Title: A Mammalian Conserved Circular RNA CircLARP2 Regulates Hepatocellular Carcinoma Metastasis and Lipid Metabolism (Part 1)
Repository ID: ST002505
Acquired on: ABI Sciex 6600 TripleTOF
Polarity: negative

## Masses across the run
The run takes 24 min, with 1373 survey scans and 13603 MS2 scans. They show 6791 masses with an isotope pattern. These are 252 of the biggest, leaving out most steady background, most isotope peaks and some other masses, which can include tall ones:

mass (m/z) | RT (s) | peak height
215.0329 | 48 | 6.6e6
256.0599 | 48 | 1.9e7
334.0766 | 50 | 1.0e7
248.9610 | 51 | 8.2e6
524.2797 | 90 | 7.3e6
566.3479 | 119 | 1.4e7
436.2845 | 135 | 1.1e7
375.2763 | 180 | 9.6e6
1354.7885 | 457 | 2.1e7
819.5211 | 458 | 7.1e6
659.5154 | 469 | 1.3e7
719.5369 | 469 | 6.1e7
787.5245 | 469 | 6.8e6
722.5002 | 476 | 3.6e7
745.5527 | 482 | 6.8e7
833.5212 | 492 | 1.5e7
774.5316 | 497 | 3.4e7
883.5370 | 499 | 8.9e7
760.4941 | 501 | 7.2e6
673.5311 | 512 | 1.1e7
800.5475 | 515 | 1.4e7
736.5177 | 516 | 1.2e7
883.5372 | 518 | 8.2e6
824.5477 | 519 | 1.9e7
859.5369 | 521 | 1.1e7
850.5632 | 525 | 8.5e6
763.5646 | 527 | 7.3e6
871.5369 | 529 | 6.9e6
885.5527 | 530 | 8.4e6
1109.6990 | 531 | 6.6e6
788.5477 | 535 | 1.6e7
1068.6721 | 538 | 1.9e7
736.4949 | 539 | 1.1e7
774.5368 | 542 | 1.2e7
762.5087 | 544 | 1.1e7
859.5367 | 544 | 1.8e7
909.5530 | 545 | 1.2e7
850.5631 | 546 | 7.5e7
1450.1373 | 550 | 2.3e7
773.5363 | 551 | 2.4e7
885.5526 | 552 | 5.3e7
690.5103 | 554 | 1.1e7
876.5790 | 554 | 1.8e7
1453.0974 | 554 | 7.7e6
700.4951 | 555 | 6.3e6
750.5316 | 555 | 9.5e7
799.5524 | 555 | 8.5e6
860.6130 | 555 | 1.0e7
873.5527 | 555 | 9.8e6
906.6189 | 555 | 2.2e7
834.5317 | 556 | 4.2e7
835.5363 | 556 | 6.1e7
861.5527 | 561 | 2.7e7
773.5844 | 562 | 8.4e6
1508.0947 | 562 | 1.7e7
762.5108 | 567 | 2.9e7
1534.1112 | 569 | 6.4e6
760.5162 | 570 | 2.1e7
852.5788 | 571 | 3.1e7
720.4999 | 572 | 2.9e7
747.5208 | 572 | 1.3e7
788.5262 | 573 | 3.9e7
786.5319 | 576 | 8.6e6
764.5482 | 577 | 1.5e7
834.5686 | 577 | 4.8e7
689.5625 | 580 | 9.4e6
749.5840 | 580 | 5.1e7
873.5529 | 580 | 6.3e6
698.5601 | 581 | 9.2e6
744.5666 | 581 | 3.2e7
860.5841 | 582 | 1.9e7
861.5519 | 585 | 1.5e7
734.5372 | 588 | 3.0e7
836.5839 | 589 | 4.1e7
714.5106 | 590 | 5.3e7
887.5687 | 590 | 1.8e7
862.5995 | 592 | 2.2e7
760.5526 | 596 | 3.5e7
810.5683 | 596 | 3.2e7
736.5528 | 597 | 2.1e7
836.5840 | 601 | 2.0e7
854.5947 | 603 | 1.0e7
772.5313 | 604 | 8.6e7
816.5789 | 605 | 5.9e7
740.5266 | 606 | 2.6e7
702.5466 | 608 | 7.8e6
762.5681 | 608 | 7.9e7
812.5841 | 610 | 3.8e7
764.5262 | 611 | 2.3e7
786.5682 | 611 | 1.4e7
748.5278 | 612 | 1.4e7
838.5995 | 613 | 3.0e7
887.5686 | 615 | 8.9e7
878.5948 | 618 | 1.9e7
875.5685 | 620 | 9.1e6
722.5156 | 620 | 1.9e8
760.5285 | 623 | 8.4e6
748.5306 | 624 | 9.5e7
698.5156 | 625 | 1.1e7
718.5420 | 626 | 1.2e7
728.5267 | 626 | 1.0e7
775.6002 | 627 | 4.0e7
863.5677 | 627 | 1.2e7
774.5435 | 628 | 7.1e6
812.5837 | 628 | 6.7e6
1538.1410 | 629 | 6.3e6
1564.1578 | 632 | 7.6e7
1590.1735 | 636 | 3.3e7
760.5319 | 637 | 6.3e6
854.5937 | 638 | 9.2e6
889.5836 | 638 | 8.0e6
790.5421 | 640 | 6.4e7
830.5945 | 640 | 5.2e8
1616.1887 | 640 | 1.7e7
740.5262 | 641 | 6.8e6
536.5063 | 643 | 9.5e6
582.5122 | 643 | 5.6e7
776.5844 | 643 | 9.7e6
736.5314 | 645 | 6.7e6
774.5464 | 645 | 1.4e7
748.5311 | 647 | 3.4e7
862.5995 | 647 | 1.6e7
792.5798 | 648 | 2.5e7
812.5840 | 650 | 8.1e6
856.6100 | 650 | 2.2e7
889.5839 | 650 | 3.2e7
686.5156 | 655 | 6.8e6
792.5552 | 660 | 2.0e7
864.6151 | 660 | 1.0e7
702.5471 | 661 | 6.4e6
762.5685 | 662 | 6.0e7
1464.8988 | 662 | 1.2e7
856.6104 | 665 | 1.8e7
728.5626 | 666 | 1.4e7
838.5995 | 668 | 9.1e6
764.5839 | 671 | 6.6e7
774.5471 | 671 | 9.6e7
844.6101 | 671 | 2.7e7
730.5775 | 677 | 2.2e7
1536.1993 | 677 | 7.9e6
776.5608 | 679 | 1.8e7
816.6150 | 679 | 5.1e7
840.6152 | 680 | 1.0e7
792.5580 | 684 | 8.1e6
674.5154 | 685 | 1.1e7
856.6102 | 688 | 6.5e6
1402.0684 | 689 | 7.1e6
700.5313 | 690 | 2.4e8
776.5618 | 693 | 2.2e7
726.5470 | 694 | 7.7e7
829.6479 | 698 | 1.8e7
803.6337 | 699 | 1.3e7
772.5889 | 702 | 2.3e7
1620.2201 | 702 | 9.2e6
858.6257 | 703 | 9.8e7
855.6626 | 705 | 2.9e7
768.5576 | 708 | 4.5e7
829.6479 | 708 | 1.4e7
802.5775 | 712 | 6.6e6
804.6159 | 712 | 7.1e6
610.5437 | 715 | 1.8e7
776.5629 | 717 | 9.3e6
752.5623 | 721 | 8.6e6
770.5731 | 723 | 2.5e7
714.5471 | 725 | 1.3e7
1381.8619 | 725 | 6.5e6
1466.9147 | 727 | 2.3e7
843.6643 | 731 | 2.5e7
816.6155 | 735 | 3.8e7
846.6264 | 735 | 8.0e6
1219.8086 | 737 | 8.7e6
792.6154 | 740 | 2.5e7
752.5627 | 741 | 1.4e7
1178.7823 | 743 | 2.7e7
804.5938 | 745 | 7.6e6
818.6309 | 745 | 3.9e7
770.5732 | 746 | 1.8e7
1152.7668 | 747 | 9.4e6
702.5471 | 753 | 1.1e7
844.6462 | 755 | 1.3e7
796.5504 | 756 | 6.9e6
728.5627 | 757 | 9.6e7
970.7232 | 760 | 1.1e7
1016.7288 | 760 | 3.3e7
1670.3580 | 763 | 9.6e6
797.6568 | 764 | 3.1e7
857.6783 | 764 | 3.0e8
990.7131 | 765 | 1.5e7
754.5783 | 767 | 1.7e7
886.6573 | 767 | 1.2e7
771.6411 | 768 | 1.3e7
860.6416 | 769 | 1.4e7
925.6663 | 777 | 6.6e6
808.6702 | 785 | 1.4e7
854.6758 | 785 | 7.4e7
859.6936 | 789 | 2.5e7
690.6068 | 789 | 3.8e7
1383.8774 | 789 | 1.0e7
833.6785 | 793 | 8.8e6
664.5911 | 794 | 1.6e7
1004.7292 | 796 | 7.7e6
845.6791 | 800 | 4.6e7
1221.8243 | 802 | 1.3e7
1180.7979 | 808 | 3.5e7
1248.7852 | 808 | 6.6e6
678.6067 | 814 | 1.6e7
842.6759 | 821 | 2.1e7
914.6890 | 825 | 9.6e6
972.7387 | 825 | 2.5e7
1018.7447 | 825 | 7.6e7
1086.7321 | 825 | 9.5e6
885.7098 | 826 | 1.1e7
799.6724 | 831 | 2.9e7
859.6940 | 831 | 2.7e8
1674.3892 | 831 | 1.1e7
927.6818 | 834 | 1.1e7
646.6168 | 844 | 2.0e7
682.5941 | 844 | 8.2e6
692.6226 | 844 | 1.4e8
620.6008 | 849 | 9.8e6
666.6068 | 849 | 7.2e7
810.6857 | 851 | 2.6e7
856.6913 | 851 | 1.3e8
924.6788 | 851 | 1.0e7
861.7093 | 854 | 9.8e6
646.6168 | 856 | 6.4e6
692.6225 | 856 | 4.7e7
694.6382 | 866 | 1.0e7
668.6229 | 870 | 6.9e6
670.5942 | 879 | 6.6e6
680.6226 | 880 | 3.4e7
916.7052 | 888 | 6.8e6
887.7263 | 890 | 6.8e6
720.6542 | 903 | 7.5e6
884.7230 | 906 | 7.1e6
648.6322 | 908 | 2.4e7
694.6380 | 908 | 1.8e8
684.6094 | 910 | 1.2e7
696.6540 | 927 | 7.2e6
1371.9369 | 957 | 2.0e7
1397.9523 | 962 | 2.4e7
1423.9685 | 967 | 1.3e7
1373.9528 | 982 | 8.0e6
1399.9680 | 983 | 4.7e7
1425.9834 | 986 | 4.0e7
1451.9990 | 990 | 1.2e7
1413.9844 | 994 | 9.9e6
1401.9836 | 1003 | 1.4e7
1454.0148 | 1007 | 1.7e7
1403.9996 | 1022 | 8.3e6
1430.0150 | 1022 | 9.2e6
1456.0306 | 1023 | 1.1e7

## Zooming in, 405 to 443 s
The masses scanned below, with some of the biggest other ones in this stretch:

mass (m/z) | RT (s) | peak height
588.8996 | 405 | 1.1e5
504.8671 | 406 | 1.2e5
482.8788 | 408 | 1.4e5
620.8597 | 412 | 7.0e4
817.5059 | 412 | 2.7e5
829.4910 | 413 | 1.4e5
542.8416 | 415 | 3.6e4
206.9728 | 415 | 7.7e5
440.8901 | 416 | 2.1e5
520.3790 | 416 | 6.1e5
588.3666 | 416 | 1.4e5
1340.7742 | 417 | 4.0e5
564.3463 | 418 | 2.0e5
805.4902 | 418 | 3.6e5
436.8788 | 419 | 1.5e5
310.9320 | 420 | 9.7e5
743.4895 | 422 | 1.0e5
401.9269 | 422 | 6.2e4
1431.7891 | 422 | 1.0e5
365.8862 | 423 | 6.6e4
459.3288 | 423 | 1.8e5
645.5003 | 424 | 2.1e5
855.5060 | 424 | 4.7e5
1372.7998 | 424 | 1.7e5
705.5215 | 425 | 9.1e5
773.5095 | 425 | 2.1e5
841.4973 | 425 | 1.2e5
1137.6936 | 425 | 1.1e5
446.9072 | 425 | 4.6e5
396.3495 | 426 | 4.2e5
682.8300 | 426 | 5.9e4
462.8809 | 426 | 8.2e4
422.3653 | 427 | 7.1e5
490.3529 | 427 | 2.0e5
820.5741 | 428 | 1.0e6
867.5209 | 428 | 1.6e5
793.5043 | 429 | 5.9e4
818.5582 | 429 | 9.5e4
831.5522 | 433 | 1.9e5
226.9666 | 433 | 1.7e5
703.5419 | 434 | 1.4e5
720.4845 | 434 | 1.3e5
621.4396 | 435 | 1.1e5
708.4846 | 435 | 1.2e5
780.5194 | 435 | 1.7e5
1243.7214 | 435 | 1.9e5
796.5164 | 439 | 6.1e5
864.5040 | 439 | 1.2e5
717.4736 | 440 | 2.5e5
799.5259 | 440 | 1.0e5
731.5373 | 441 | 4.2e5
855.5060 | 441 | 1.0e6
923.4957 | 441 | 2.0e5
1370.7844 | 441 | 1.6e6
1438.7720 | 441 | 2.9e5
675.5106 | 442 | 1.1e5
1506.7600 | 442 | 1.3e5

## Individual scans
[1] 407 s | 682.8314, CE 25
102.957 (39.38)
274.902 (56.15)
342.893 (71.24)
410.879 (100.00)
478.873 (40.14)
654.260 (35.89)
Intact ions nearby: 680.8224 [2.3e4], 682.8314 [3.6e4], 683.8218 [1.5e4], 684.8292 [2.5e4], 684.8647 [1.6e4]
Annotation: Likely inorganic or metal-containing ion.

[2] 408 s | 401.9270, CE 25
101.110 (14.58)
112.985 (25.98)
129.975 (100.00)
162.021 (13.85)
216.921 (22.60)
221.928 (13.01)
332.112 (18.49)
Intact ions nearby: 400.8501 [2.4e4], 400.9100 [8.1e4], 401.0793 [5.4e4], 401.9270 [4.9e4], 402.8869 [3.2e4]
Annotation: Likely inorganic or metal-containing ion.

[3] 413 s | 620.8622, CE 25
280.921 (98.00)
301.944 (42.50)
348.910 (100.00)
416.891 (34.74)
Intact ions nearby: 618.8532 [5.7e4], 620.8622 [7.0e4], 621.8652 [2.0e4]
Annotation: Likely inorganic or metal-containing ion.

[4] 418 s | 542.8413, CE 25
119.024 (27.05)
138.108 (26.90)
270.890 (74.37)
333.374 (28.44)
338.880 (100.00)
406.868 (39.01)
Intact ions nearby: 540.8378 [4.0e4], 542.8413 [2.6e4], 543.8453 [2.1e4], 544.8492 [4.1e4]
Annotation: Likely inorganic or metal-containing ion.

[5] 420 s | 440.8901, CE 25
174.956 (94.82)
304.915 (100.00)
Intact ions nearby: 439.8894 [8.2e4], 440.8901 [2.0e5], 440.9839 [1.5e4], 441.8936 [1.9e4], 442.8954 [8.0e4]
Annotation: Likely inorganic or metal-containing ion.

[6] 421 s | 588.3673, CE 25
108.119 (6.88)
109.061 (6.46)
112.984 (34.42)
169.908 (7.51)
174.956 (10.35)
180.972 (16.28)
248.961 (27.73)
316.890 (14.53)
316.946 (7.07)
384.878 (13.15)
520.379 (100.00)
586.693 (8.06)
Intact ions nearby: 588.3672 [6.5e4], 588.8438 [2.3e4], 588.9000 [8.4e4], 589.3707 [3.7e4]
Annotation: Tentative composition C28H56NNaO8P-. Another ion of the same compound would help confirm this.

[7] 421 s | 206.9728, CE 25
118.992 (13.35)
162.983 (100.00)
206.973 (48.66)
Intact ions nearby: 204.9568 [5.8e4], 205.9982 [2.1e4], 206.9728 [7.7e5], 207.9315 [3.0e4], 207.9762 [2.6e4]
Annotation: Likely inorganic or metal-containing ion. A better scan would help confirm this.

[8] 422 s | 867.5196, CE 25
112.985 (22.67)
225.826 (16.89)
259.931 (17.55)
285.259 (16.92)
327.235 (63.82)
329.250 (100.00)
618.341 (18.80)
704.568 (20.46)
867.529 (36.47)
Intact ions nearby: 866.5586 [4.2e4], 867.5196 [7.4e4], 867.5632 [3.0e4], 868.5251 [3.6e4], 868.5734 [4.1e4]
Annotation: Likely formula C50H77O10P ([M-H]-, ion C50H76O10P-).

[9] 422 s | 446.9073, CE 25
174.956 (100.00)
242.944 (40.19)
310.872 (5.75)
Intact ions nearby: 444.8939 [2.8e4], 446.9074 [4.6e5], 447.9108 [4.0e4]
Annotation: Likely inorganic or metal-containing ion.

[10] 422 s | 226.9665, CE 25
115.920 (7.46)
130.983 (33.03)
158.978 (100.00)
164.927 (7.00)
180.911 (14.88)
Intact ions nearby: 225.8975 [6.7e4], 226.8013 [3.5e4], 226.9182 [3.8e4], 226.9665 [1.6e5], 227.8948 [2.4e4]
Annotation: Likely inorganic or metal-containing ion.

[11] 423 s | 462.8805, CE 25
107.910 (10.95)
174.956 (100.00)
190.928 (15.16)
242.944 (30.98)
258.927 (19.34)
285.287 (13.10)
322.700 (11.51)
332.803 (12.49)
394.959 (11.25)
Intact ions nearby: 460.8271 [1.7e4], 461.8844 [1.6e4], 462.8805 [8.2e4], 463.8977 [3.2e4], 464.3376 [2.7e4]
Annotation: Likely inorganic or metal-containing ion.

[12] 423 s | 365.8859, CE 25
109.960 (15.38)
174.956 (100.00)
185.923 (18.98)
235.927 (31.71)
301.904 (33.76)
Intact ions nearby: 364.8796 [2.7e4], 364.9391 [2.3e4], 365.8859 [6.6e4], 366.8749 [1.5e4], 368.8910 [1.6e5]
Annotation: Likely inorganic or metal-containing ion.

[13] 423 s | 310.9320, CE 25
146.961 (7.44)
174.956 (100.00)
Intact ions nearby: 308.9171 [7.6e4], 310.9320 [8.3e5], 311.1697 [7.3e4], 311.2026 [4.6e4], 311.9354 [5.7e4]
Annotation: Likely inorganic or metal-containing ion.

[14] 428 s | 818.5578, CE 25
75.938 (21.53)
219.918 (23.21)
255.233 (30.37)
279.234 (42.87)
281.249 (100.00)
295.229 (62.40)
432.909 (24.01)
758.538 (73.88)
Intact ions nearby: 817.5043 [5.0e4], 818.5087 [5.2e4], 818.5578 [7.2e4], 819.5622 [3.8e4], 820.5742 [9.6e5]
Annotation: [M+HCOO]- of PC 34:2;O, C42H80NO9P.
Peak formulas, by exact mass: m/z 255.233 C16H31O2-; m/z 279.234 C18H31O2-; m/z 281.249 C18H33O2-; m/z 295.229 C18H31O3-; m/z 758.538 C41H77NO9P- (C2H4O2 lost)

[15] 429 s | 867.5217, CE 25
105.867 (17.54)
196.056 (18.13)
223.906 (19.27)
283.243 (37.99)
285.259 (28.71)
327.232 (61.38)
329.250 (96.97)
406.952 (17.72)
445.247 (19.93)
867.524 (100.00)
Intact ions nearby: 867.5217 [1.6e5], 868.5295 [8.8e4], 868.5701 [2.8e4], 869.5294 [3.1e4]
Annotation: Likely formula C50H77O10P ([M-H]-, ion C50H76O10P-). Class: Glycerophospholipids.
Peak formulas, by exact mass: m/z 285.259 C21H33-; m/z 327.232 C15H36O5P-; m/z 329.250 C22H33O2-; m/z 867.524 precursor

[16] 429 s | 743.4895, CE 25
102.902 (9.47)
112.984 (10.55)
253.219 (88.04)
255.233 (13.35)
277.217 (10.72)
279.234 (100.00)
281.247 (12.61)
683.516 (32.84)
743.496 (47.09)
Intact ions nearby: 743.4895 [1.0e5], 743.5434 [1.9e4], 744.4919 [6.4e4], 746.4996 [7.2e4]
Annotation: Tentative composition C40H72O10P-.
Peak formulas, by exact mass: m/z 253.219 C16H29O2-; m/z 255.233 C16H31O2-; m/z 279.234 C18H31O2-; m/z 743.496 precursor

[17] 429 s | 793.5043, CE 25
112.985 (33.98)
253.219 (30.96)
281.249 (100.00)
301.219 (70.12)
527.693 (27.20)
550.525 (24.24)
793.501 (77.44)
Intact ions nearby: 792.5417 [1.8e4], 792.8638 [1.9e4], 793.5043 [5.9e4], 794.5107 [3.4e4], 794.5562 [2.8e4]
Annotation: Composition C44H74O10P-; not identified further. Class: Glycerophospholipids.
Peak formulas, by exact mass: m/z 253.219 C16H29O2-; m/z 281.249 C18H33O2-; m/z 301.219 C20H29O2-; m/z 793.501 precursor

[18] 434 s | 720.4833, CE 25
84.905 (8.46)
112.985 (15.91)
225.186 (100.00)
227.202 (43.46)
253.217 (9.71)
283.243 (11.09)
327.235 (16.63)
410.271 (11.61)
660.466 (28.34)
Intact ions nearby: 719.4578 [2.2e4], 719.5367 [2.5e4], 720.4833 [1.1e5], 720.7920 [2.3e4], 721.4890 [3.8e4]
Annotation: Fragments are those of a phosphatidylcholine. Mass fits PC 14:0_14:1, C36H70NO8P, as [M+HCOO]-. Double-bond positions are not determined.
Peak formulas, by exact mass: m/z 225.186 C14H25O2-; m/z 227.202 C14H27O2-; m/z 283.243 C21H31-

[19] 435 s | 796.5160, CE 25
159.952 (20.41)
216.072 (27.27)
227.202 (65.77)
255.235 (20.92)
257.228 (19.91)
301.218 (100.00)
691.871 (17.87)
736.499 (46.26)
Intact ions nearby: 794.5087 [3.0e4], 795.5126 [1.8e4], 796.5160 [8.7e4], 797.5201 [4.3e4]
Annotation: Likely formula C42H74NO8P ([M+HCOO]-, ion C43H75NO10P-). Class: Glycerophospholipids.
Peak formulas, by exact mass: m/z 227.202 C14H27O2-; m/z 257.228 C19H29-; m/z 301.218 C20H29O2-

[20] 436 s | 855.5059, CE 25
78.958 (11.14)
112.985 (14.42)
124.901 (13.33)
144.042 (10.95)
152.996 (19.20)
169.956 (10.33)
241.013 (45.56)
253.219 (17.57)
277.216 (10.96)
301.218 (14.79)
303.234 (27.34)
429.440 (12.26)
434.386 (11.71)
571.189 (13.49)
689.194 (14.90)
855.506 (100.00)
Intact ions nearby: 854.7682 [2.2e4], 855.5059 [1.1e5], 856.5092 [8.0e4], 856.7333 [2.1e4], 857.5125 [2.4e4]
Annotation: Fragments are those of a phosphatidylinositol. Mass fits PI 16:1_20:4, C45H77O13P, as [M-H]-. Chain lengths come from the fragments; sn-positions and double-bond positions are open.
Peak formulas, by exact mass: m/z 152.996 C3H6O5P-; m/z 241.013 C6H10O8P-; m/z 253.219 C16H29O2-; m/z 301.218 C20H29O2-; m/z 303.234 C20H31O2-; m/z 855.506 precursor

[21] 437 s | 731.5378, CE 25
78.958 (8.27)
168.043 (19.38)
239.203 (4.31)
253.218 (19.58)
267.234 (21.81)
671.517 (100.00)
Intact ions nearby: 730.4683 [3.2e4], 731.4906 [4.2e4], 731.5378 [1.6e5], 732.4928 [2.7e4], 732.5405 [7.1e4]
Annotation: Level 3: SM 33:2;O2 | C38H75N2O6P | [M+HCOO]-.
Peak formulas, by exact mass: m/z 168.043 C4H11NO4P-; m/z 239.203 C15H27O2-; m/z 253.218 C16H29O2-; m/z 267.234 C17H31O2-; m/z 671.517 C37H72N2O6P- (C2H4O2 lost)

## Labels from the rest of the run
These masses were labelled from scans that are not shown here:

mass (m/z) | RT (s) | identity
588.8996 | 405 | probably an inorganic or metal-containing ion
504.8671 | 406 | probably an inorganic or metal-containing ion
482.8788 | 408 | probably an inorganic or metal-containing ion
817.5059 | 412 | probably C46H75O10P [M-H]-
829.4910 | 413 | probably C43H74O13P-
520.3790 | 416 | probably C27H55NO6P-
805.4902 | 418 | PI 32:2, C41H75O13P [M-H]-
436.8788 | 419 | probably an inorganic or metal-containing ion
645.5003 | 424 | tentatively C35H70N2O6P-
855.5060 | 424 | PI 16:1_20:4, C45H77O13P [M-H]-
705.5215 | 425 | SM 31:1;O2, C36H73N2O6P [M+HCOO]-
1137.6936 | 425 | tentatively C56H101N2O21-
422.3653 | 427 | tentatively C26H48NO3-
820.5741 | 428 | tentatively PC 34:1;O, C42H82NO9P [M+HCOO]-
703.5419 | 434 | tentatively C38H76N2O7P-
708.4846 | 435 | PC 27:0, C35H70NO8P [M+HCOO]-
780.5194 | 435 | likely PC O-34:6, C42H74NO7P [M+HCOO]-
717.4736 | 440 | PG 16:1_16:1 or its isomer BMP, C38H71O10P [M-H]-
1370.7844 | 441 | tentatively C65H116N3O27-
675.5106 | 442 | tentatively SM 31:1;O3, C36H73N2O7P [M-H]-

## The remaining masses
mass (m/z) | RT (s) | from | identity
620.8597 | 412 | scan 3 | probably an inorganic or metal-containing ion
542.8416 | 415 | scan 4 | probably an inorganic or metal-containing ion
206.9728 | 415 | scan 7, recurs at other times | probably an inorganic or metal-containing ion (perhaps background, or a peak's tail)
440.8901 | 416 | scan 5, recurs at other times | probably an inorganic or metal-containing ion (perhaps background, or a peak's tail)
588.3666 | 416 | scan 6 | tentatively C28H56NNaO8P-
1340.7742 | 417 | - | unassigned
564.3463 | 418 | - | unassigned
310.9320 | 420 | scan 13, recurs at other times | probably an inorganic or metal-containing ion (perhaps background, or a peak's tail)
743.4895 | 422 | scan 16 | tentatively C40H72O10P-
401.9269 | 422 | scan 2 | probably an inorganic or metal-containing ion
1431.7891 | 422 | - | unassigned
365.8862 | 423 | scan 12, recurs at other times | probably an inorganic or metal-containing ion (perhaps background, or a peak's tail)
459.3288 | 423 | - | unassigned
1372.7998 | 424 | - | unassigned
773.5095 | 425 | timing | probably [M+HCOO+HCOONa]- of the molecule that gives 705.5215 (SM 31:1;O2)
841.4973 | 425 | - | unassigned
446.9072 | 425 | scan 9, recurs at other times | probably an inorganic or metal-containing ion (perhaps background, or a peak's tail)
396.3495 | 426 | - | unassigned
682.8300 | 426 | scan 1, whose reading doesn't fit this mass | unassigned
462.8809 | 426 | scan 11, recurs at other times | probably an inorganic or metal-containing ion (perhaps background, or a peak's tail)
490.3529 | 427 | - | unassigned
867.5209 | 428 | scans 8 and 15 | probably C50H77O10P [M-H]-
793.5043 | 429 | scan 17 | C44H74O10P-
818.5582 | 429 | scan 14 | PC 34:2;O, C42H80NO9P [M+HCOO]-
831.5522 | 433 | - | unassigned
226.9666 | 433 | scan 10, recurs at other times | probably an inorganic or metal-containing ion (perhaps background, or a peak's tail)
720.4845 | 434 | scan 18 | PC 14:0_14:1, C36H70NO8P [M+HCOO]-
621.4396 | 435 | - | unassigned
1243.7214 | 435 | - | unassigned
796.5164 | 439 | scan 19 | probably C42H74NO8P [M+HCOO]-
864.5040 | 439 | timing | probably [M+HCOO+HCOONa]- of the molecule that gives 796.5164 (C42H74NO8P)
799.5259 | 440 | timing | probably [M+HCOO+HCOONa]- of the molecule that gives 731.5373 (SM 33:2;O2)
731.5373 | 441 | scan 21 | SM 33:2;O2, C38H75N2O6P [M+HCOO]-
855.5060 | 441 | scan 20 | PI 16:1_20:4, C45H77O13P [M-H]-
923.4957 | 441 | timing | probably [M-H+HCOONa]- of the molecule that gives 855.5060 (PI 16:1_20:4)
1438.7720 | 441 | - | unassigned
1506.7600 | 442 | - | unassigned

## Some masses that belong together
- At 425 s, 2 masses probably come from one molecule, SM 31:1;O2 (C36H73N2O6P): 705.5215 [M+HCOO]- and 773.5095 [M+HCOO+HCOONa]-.
- At 439 s, 2 masses probably come from one molecule, C42H74NO8P: 796.5164 [M+HCOO]- and 864.5040 [M+HCOO+HCOONa]-.
- At 441 s, 2 masses probably come from one molecule, PI 16:1_20:4 (C45H77O13P): 855.5060 [M-H]- and 923.4957 [M-H+HCOONa]-.
- At 441 s, 2 masses probably come from one molecule, SM 33:2;O2 (C38H75N2O6P): 731.5373 [M+HCOO]- and 799.5259 [M+HCOO+HCOONa]-.